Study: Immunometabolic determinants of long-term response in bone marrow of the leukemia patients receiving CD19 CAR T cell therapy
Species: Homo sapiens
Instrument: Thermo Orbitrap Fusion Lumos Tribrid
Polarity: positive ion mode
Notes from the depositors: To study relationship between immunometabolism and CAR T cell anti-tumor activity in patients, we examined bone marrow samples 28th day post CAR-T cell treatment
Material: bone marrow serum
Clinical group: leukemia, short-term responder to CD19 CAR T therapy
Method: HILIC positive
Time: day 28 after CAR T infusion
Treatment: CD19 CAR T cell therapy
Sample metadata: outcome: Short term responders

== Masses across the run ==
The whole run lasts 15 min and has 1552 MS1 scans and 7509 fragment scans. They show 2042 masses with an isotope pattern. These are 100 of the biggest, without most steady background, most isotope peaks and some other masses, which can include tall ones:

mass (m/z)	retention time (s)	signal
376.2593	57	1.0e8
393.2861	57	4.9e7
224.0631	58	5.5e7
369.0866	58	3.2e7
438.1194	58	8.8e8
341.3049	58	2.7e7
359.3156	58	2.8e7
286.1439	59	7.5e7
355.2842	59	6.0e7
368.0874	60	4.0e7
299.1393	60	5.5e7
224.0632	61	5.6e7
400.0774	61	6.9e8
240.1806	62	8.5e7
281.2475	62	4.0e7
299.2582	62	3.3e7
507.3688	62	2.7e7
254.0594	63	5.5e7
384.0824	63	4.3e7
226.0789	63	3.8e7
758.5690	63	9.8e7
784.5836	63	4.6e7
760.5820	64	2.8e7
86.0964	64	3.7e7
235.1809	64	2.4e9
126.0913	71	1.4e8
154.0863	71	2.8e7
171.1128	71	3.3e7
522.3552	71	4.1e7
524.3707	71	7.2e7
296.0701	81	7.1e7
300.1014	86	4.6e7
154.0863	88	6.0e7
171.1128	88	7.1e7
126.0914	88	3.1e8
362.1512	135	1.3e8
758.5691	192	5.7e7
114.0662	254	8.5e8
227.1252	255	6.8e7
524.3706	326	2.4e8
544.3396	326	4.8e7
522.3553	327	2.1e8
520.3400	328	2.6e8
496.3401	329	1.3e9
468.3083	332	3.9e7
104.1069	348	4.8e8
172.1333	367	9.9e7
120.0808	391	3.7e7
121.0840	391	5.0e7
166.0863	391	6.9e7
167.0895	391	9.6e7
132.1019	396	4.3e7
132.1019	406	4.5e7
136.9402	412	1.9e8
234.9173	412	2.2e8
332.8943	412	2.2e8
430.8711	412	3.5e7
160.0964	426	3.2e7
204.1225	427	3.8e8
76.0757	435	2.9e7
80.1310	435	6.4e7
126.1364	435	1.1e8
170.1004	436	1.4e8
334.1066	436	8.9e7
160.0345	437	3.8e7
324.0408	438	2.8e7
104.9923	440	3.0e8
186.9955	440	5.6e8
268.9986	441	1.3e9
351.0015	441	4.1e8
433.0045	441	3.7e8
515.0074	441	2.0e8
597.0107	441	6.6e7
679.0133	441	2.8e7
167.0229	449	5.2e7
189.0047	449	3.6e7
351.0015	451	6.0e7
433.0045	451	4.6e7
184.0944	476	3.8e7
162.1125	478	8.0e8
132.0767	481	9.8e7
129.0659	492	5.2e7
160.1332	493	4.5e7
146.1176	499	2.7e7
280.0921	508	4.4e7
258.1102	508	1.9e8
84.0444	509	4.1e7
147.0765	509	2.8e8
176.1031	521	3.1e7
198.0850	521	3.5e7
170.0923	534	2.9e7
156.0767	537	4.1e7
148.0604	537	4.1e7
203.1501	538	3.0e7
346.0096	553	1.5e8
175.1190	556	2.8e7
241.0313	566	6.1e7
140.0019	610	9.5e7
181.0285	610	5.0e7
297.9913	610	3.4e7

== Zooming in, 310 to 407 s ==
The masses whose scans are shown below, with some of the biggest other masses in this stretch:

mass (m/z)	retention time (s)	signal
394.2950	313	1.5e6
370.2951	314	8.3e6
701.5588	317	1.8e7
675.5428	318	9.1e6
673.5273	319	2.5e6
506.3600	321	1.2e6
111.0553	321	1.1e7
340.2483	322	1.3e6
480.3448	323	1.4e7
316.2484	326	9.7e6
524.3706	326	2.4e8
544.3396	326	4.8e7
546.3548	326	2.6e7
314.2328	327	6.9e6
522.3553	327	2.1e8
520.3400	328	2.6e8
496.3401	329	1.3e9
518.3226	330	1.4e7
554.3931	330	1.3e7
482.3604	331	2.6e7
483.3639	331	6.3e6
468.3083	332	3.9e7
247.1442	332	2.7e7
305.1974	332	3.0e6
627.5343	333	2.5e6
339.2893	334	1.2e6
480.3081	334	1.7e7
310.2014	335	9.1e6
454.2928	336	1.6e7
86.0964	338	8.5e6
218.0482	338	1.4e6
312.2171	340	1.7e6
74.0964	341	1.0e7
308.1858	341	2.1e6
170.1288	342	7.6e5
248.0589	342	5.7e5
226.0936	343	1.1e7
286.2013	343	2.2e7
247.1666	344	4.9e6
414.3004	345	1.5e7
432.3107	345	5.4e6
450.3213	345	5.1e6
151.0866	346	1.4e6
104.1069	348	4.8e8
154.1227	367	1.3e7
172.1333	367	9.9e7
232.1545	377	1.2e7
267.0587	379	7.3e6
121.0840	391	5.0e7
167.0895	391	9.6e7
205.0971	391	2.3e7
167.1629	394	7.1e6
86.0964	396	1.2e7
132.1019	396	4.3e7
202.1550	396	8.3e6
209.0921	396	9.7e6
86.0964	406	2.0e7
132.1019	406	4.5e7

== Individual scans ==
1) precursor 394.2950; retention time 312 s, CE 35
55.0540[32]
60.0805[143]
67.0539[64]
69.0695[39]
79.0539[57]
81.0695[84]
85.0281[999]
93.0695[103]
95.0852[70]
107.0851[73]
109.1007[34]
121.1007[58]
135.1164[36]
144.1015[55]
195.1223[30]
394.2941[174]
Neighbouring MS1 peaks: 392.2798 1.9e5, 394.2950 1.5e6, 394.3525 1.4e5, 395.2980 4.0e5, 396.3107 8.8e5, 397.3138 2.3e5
The ion is C23H40NO4+.
Peaks:
- m/z 394.2941 C23H40NO4+ precursor
- m/z 144.1015 C7H14NO2+
- m/z 121.1007 C9H13+
- m/z 107.0851 C8H11+
- m/z 95.0852 C7H11+
- m/z 93.0695 C7H9+
- m/z 85.0281 C4H5O2+
- m/z 81.0695 C6H9+
- m/z 79.0539 C6H7+
- m/z 67.0539 C5H7+
- m/z 60.0805 C3H10N+

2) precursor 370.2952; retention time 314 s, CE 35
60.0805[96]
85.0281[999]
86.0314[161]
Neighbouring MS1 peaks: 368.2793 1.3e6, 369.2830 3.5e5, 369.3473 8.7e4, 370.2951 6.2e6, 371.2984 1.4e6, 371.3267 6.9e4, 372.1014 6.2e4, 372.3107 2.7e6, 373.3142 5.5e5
The ion is C21H40NO4+. Class: Fatty Acyls.
Peaks:
- m/z 85.0281 C4H5O2+
- m/z 60.0805 C3H10N+

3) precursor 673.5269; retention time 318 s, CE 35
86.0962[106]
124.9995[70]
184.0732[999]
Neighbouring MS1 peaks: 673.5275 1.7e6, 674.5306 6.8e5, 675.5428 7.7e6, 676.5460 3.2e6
C37H74N2O6P+; most likely C37H73N2O6P as [M+H]+. No structure assigned. Class: Sphingolipids.
Peaks:
- m/z 184.0732 C5H15NO4P+
- m/z 124.9995 C2H6O4P+
- m/z 86.0962 C5H12N+

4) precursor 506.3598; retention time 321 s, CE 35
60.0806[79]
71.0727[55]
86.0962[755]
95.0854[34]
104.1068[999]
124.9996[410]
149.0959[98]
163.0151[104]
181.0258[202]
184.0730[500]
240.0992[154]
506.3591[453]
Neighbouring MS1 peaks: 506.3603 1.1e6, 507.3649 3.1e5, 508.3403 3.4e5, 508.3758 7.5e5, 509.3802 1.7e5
C26H53NO6P+; most likely C26H52NO6P as [M+H]+. No structure assigned.
Peaks:
- m/z 506.3591 C26H53NO6P+ precursor
- m/z 240.0992 C8H19NO5P+
- m/z 184.0730 C5H15NO4P+
- m/z 181.0258 C5H10O5P+
- m/z 163.0151 C5H8O4P+
- m/z 149.0959 C10H13O+
- m/z 124.9996 C2H6O4P+
- m/z 104.1068 C5H14NO+
- m/z 86.0962 C5H12N+
- m/z 60.0806 C3H10N+

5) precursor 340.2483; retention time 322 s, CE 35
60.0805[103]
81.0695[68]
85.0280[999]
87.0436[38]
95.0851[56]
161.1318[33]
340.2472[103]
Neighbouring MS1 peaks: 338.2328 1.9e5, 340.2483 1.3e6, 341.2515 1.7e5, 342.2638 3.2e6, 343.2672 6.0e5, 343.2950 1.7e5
The ion is C19H34NO4+. Class: Fatty Acyls.
Peaks:
- m/z 340.2472 C19H34NO4+ precursor
- m/z 95.0851 C7H11+
- m/z 85.0280 C4H5O2+
- m/z 81.0695 C6H9+
- m/z 60.0805 C3H10N+

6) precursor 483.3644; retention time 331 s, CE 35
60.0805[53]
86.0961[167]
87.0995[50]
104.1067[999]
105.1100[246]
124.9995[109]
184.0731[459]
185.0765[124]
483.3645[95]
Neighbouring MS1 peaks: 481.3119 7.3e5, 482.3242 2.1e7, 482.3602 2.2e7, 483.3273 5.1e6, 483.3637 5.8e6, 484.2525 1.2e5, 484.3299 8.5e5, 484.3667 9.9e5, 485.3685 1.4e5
Likely the lipid LPC O-16:0 (C24H52NO6P, [M+H]+). What was isolated is the M+1 isotope of that ion.

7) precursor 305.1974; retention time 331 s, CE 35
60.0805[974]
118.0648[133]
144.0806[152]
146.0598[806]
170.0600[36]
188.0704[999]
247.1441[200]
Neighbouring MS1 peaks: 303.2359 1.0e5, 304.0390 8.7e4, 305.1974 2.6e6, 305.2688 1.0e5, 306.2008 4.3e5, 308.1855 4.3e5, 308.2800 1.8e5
C16H25N4O2+ fits the precursor's mass; [M+H]+ of C16H24N4O2. Structure not assigned.
Peaks:
- m/z 247.1441 C14H19N2O2+
- m/z 188.0704 C11H10NO2+
- m/z 146.0598 C9H8NO+
- m/z 144.0806 C10H10N+
- m/z 118.0648 C8H8N+
- m/z 60.0805 C3H10N+

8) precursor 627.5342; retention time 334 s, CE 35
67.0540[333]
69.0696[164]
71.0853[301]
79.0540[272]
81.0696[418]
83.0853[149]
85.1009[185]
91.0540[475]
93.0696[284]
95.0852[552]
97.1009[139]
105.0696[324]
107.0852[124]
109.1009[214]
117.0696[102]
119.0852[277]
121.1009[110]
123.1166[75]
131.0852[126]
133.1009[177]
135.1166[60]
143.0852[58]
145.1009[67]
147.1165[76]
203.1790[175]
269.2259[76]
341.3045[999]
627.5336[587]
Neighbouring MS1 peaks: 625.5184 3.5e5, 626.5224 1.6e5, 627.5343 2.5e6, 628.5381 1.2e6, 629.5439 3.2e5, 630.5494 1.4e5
The ion is C41H71O4+.
Peaks:
- m/z 627.5336 C41H71O4+ precursor
- m/z 341.3045 C21H41O3+
- m/z 269.2259 C20H29+
- m/z 203.1790 C15H23+
- m/z 147.1165 C11H15+
- m/z 145.1009 C11H13+
- m/z 143.0852 C11H11+
- m/z 135.1166 C10H15+
- m/z 133.1009 C10H13+
- m/z 131.0852 C10H11+
- m/z 123.1166 C9H15+
- m/z 121.1009 C9H13+
- m/z 119.0852 C9H11+
- m/z 117.0696 C9H9+
- m/z 109.1009 C8H13+
- m/z 107.0852 C8H11+
- m/z 105.0696 C8H9+
- m/z 97.1009 C7H13+
- m/z 95.0852 C7H11+
- m/z 93.0696 C7H9+
- m/z 91.0540 C7H7+
- m/z 85.1009 C6H13+
- m/z 83.0853 C6H11+
- m/z 81.0696 C6H9+
- m/z 79.0540 C6H7+
- m/z 71.0853 C5H11+
- m/z 69.0696 C5H9+
- m/z 67.0540 C5H7+

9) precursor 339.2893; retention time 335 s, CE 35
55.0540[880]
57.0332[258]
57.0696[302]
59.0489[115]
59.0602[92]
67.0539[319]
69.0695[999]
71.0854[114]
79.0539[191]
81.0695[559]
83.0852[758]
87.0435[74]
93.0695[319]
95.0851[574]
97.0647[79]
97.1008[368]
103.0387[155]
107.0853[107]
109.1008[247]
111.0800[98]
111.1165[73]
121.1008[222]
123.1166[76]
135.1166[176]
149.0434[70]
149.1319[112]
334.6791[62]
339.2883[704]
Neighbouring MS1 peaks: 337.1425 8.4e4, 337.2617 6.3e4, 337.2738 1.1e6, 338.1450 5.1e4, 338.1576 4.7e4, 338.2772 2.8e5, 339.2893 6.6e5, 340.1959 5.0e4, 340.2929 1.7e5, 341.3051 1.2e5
The ion is C21H39O3+. May be an in-source fragment.
Peaks:
- m/z 339.2883 C21H39O3+ precursor
- m/z 149.1319 C11H17+
- m/z 135.1166 C10H15+
- m/z 123.1166 C9H15+
- m/z 121.1008 C9H13+
- m/z 111.1165 C8H15+
- m/z 111.0800 C7H11O+
- m/z 109.1008 C8H13+
- m/z 107.0853 C8H11+
- m/z 103.0387 C4H7O3+
- m/z 97.1008 C7H13+
- m/z 97.0647 C6H9O+
- m/z 95.0851 C7H11+
- m/z 93.0695 C7H9+
- m/z 87.0435 C4H7O2+
- m/z 83.0852 C6H11+
- m/z 81.0695 C6H9+
- m/z 79.0539 C6H7+
- m/z 71.0854 C5H11+
- m/z 69.0695 C5H9+
- m/z 67.0539 C5H7+
- m/z 59.0489 C3H7O+
- m/z 57.0696 C4H9+
- m/z 57.0332 C3H5O+
- m/z 55.0540 C4H7+

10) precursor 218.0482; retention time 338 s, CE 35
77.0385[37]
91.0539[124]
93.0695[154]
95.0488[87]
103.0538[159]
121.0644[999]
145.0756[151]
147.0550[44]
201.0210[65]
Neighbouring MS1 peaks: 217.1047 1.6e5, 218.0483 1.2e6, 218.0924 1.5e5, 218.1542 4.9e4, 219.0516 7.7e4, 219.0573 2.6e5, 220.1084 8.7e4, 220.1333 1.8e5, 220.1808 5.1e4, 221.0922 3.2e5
The ion is C8H12NO4S+.
Peaks:
- m/z 201.0210 C8H9O4S+
- m/z 121.0644 C8H9O+
- m/z 103.0538 C8H7+
- m/z 95.0488 C6H7O+
- m/z 93.0695 C7H9+
- m/z 91.0539 C7H7+

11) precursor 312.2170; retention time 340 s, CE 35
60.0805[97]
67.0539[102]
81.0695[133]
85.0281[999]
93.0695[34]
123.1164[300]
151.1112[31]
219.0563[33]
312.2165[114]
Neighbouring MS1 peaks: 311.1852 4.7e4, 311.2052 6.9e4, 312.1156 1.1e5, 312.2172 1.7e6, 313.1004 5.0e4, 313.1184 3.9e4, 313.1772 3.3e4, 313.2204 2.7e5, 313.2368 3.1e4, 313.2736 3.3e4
Fragments are those of a acylcarnitine. Mass fits CAR 10:2, C17H29NO4, as [M+H]+.
Peaks:
- m/z 312.2165 C17H30NO4+ precursor
- m/z 123.1164 C9H15+
- m/z 85.0281 C4H5O2+
- m/z 81.0695 C6H9+
- m/z 67.0539 C5H7+
- m/z 60.0805 C3H10N+

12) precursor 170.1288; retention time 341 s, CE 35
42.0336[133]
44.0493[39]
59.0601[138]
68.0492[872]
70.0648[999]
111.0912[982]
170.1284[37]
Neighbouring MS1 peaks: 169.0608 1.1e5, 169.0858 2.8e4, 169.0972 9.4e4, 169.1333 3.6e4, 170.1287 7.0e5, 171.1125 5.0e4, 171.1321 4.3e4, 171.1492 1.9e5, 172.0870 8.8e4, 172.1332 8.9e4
The ion is C8H16N3O+.
Peaks:
- m/z 170.1284 C8H16N3O+ precursor
- m/z 111.0912 C6H11N2+
- m/z 70.0648 C4H8N+
- m/z 68.0492 C4H6N+
- m/z 59.0601 C2H7N2+
- m/z 42.0336 C2H4N+

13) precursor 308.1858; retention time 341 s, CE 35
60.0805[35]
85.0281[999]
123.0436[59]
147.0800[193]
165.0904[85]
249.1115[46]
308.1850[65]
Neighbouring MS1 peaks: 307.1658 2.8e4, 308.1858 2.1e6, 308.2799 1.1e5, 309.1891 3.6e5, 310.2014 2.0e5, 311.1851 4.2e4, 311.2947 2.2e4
The ion is C17H26NO4+.
Peaks:
- m/z 308.1850 C17H26NO4+ precursor
- m/z 249.1115 C14H17O4+
- m/z 165.0904 C10H13O2+
- m/z 147.0800 C10H11O+
- m/z 123.0436 C7H7O2+
- m/z 85.0281 C4H5O2+

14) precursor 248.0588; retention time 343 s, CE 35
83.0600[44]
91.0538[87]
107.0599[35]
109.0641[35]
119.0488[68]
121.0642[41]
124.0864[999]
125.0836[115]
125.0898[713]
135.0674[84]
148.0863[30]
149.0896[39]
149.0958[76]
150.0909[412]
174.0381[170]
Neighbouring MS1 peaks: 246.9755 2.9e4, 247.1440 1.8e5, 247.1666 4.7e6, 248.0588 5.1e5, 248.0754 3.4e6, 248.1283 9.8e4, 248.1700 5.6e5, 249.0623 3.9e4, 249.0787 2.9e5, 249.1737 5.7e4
The ion is C9H14NO5S+. Some main peaks are unassigned, so the spectrum may be mixed. The spectrum may be mixed.

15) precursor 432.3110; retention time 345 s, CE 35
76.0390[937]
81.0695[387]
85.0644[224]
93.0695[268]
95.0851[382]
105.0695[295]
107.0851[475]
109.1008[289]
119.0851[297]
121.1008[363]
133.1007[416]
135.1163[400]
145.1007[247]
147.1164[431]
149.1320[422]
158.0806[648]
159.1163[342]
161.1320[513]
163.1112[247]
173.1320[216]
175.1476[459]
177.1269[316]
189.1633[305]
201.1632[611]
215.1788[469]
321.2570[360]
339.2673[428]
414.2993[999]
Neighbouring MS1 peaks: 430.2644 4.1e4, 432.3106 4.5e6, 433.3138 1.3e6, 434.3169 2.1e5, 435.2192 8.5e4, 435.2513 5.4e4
The ion is C26H42NO4+.
Peaks:
- m/z 414.2993 C26H40NO3+
- m/z 339.2673 C24H35O+
- m/z 321.2570 C24H33+
- m/z 215.1788 C16H23+
- m/z 201.1632 C15H21+
- m/z 189.1633 C14H21+
- m/z 177.1269 C12H17O+
- m/z 175.1476 C13H19+
- m/z 173.1320 C13H17+
- m/z 163.1112 C11H15O+
- m/z 161.1320 C12H17+
- m/z 159.1163 C12H15+
- m/z 158.0806 C7H12NO3+
- m/z 149.1320 C11H17+
- m/z 147.1164 C11H15+
- m/z 145.1007 C11H13+
- m/z 135.1163 C10H15+
- m/z 133.1007 C10H13+
- m/z 121.1008 C9H13+
- m/z 119.0851 C9H11+
- m/z 109.1008 C8H13+
- m/z 107.0851 C8H11+
- m/z 105.0695 C8H9+
- m/z 95.0851 C7H11+
- m/z 93.0695 C7H9+
- m/z 85.0644 C5H9O+
- m/z 81.0695 C6H9+
- m/z 76.0390 C2H6NO2+

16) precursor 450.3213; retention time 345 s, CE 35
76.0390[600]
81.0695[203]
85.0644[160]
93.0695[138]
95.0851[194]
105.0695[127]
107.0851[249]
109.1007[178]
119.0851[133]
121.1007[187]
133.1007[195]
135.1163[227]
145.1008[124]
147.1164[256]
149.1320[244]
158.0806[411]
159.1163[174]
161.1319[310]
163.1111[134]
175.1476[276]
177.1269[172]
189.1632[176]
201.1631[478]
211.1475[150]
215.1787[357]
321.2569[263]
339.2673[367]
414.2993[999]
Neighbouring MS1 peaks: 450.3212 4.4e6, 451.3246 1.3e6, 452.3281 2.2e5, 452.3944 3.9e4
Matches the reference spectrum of Glycoursodeoxycholic acid. Formula C26H43NO5, ion [M+H]+, structure CC(CCC(=O)NCC(=O)O)C1CCC2C3C(O)CC4CC(O)CCC4(C)C3CCC12C. Could also be glycodeoxycholic acid (CC(CCC(=O)NCC(=O)O)C1CCC2C3CCC4CC(O)CCC4(C)C3CC(O)C12C).
Peaks:
- m/z 414.2993 C26H40NO3+
- m/z 339.2673 C24H35O+
- m/z 321.2569 C24H33+
- m/z 215.1787 C16H23+
- m/z 211.1475 C16H19+
- m/z 201.1631 C15H21+
- m/z 189.1632 C14H21+
- m/z 177.1269 C12H17O+
- m/z 175.1476 C13H19+
- m/z 163.1111 C11H15O+
- m/z 161.1319 C12H17+
- m/z 159.1163 C12H15+
- m/z 158.0806 C7H12NO3+
- m/z 149.1320 C11H17+
- m/z 147.1164 C11H15+
- m/z 145.1008 C11H13+
- m/z 135.1163 C10H15+
- m/z 133.1007 C10H13+
- m/z 121.1007 C9H13+
- m/z 119.0851 C9H11+
- m/z 109.1007 C8H13+
- m/z 107.0851 C8H11+
- m/z 105.0695 C8H9+
- m/z 95.0851 C7H11+
- m/z 93.0695 C7H9+
- m/z 85.0644 C5H9O+
- m/z 81.0695 C6H9+
- m/z 76.0390 C2H6NO2+

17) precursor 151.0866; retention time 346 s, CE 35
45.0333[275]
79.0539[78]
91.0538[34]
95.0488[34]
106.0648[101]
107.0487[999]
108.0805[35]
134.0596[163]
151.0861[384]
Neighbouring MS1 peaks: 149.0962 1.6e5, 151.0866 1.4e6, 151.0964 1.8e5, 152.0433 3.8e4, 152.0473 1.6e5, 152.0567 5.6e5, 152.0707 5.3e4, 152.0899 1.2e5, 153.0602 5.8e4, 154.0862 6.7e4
Level 3: related to the [M+H-H2O]+ ion of Norepinephrine, NCC(O)c1ccc(O)c(O)c1, with +HN -O (-0.9840 Da). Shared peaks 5, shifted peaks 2. Ion formula C8H11N2O+. Treat the relationship as a lead only.
Peaks:
- m/z 151.0861 C8H11N2O+ precursor
- m/z 134.0596 C8H8NO+
- m/z 108.0805 C7H10N+
- m/z 107.0487 C7H7O+
- m/z 106.0648 C7H8N+
- m/z 95.0488 C6H7O+
- m/z 91.0538 C7H7+
- m/z 79.0539 C6H7+

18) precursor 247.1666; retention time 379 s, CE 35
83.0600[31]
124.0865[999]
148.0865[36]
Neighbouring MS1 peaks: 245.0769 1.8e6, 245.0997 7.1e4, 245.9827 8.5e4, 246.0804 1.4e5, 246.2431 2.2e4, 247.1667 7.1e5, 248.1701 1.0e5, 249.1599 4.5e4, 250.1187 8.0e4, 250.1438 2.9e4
Ion formula probably C12H19N6+.
Peaks:
- m/z 124.0865 C6H10N3+

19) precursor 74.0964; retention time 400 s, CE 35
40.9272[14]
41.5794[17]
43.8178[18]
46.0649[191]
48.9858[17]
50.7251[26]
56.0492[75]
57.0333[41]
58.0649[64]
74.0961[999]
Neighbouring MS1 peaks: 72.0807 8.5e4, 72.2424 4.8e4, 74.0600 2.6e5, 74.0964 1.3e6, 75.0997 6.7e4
The ion is C4H12N+. A better scan would help confirm this.
Peaks:
- m/z 74.0961 C4H12N+ precursor
- m/z 58.0649 C3H8N+
- m/z 46.0649 C2H8N+

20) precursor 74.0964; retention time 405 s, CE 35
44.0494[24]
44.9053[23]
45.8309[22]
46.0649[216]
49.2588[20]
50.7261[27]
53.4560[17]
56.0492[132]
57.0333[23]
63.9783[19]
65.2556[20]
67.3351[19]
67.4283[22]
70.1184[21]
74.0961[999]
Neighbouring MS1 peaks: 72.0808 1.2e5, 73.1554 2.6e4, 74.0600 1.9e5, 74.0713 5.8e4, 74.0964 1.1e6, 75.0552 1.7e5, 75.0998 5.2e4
The ion is C4H12N+.
Peaks:
- m/z 74.0961 C4H12N+ precursor
- m/z 46.0649 C2H8N+
- m/z 44.0494 C2H6N+

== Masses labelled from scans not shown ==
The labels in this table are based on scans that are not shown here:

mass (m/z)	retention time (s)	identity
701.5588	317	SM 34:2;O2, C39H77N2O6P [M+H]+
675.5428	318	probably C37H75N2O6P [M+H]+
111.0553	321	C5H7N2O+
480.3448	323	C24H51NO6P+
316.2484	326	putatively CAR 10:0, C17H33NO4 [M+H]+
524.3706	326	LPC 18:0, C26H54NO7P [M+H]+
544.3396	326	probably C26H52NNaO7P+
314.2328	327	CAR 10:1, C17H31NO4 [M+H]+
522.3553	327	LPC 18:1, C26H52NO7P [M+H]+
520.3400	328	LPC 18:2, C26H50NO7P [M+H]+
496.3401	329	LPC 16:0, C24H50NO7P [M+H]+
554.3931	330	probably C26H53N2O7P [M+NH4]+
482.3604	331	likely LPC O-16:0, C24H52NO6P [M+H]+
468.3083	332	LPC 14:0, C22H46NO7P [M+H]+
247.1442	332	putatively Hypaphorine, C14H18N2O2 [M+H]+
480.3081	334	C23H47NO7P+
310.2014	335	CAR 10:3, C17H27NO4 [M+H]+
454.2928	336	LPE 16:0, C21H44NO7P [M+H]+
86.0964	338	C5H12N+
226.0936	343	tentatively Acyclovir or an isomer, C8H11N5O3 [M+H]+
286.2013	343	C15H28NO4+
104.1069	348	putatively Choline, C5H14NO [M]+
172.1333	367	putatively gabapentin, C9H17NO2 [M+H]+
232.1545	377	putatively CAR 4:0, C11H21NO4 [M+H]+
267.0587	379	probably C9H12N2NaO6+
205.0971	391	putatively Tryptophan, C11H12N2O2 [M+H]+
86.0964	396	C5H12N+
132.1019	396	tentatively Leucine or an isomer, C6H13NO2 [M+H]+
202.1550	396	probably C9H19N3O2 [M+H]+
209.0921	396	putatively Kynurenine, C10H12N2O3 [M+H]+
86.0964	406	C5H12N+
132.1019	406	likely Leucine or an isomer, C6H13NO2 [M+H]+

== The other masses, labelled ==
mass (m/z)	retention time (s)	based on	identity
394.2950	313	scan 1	C23H40NO4+
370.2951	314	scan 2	C21H40NO4+
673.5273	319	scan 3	probably C37H73N2O6P [M+H]+
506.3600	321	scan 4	probably C26H52NO6P [M+H]+
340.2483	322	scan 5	C19H34NO4+
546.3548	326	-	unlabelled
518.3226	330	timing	probably [M+Na]+ of the molecule that gives 496.3401 (LPC 16:0)
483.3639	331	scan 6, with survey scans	probably an isotope peak of 482.3604
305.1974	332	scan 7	probably C16H24N4O2 [M+H]+
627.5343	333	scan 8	C41H71O4+
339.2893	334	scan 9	C21H39O3+
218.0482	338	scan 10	C8H12NO4S+
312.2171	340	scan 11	CAR 10:2, C17H29NO4 [M+H]+
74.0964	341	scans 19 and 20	probably C4H12N+
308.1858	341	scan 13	C17H26NO4+
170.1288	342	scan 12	C8H16N3O+
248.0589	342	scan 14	probably C9H14NO5S+ (the spectrum may be mixed)
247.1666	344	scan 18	tentatively C12H19N6+
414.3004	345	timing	probably [M+H-2H2O]+ of the molecule that gives 450.3213 (putatively Glycoursodeoxycholic acid or an isomer)
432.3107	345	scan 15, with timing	probably [M+H-H2O]+ of the molecule that gives 450.3213 (putatively Glycoursodeoxycholic acid or an isomer)
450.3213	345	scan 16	putatively Glycoursodeoxycholic acid or an isomer, C26H43NO5 [M+H]+
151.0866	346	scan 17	C8H11N2O+
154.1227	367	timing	probably [M+H-H2O]+ of the molecule that gives 172.1333 (putatively gabapentin)
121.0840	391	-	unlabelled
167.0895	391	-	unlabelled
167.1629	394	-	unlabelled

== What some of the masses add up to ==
- At 329 s, 2 masses probably come from one molecule, LPC 16:0 (C24H50NO7P): 496.3401 [M+H]+ and 518.3226 [M+Na]+.
- At 345 s, 3 masses probably come from one molecule, putatively Glycoursodeoxycholic acid or an isomer (C26H43NO5): 450.3213 [M+H]+, 432.3107 [M+H-H2O]+ and 414.3004 [M+H-2H2O]+.
- At 367 s, 2 masses probably come from one molecule, putatively gabapentin (C9H17NO2): 172.1333 [M+H]+ and 154.1227 [M+H-H2O]+.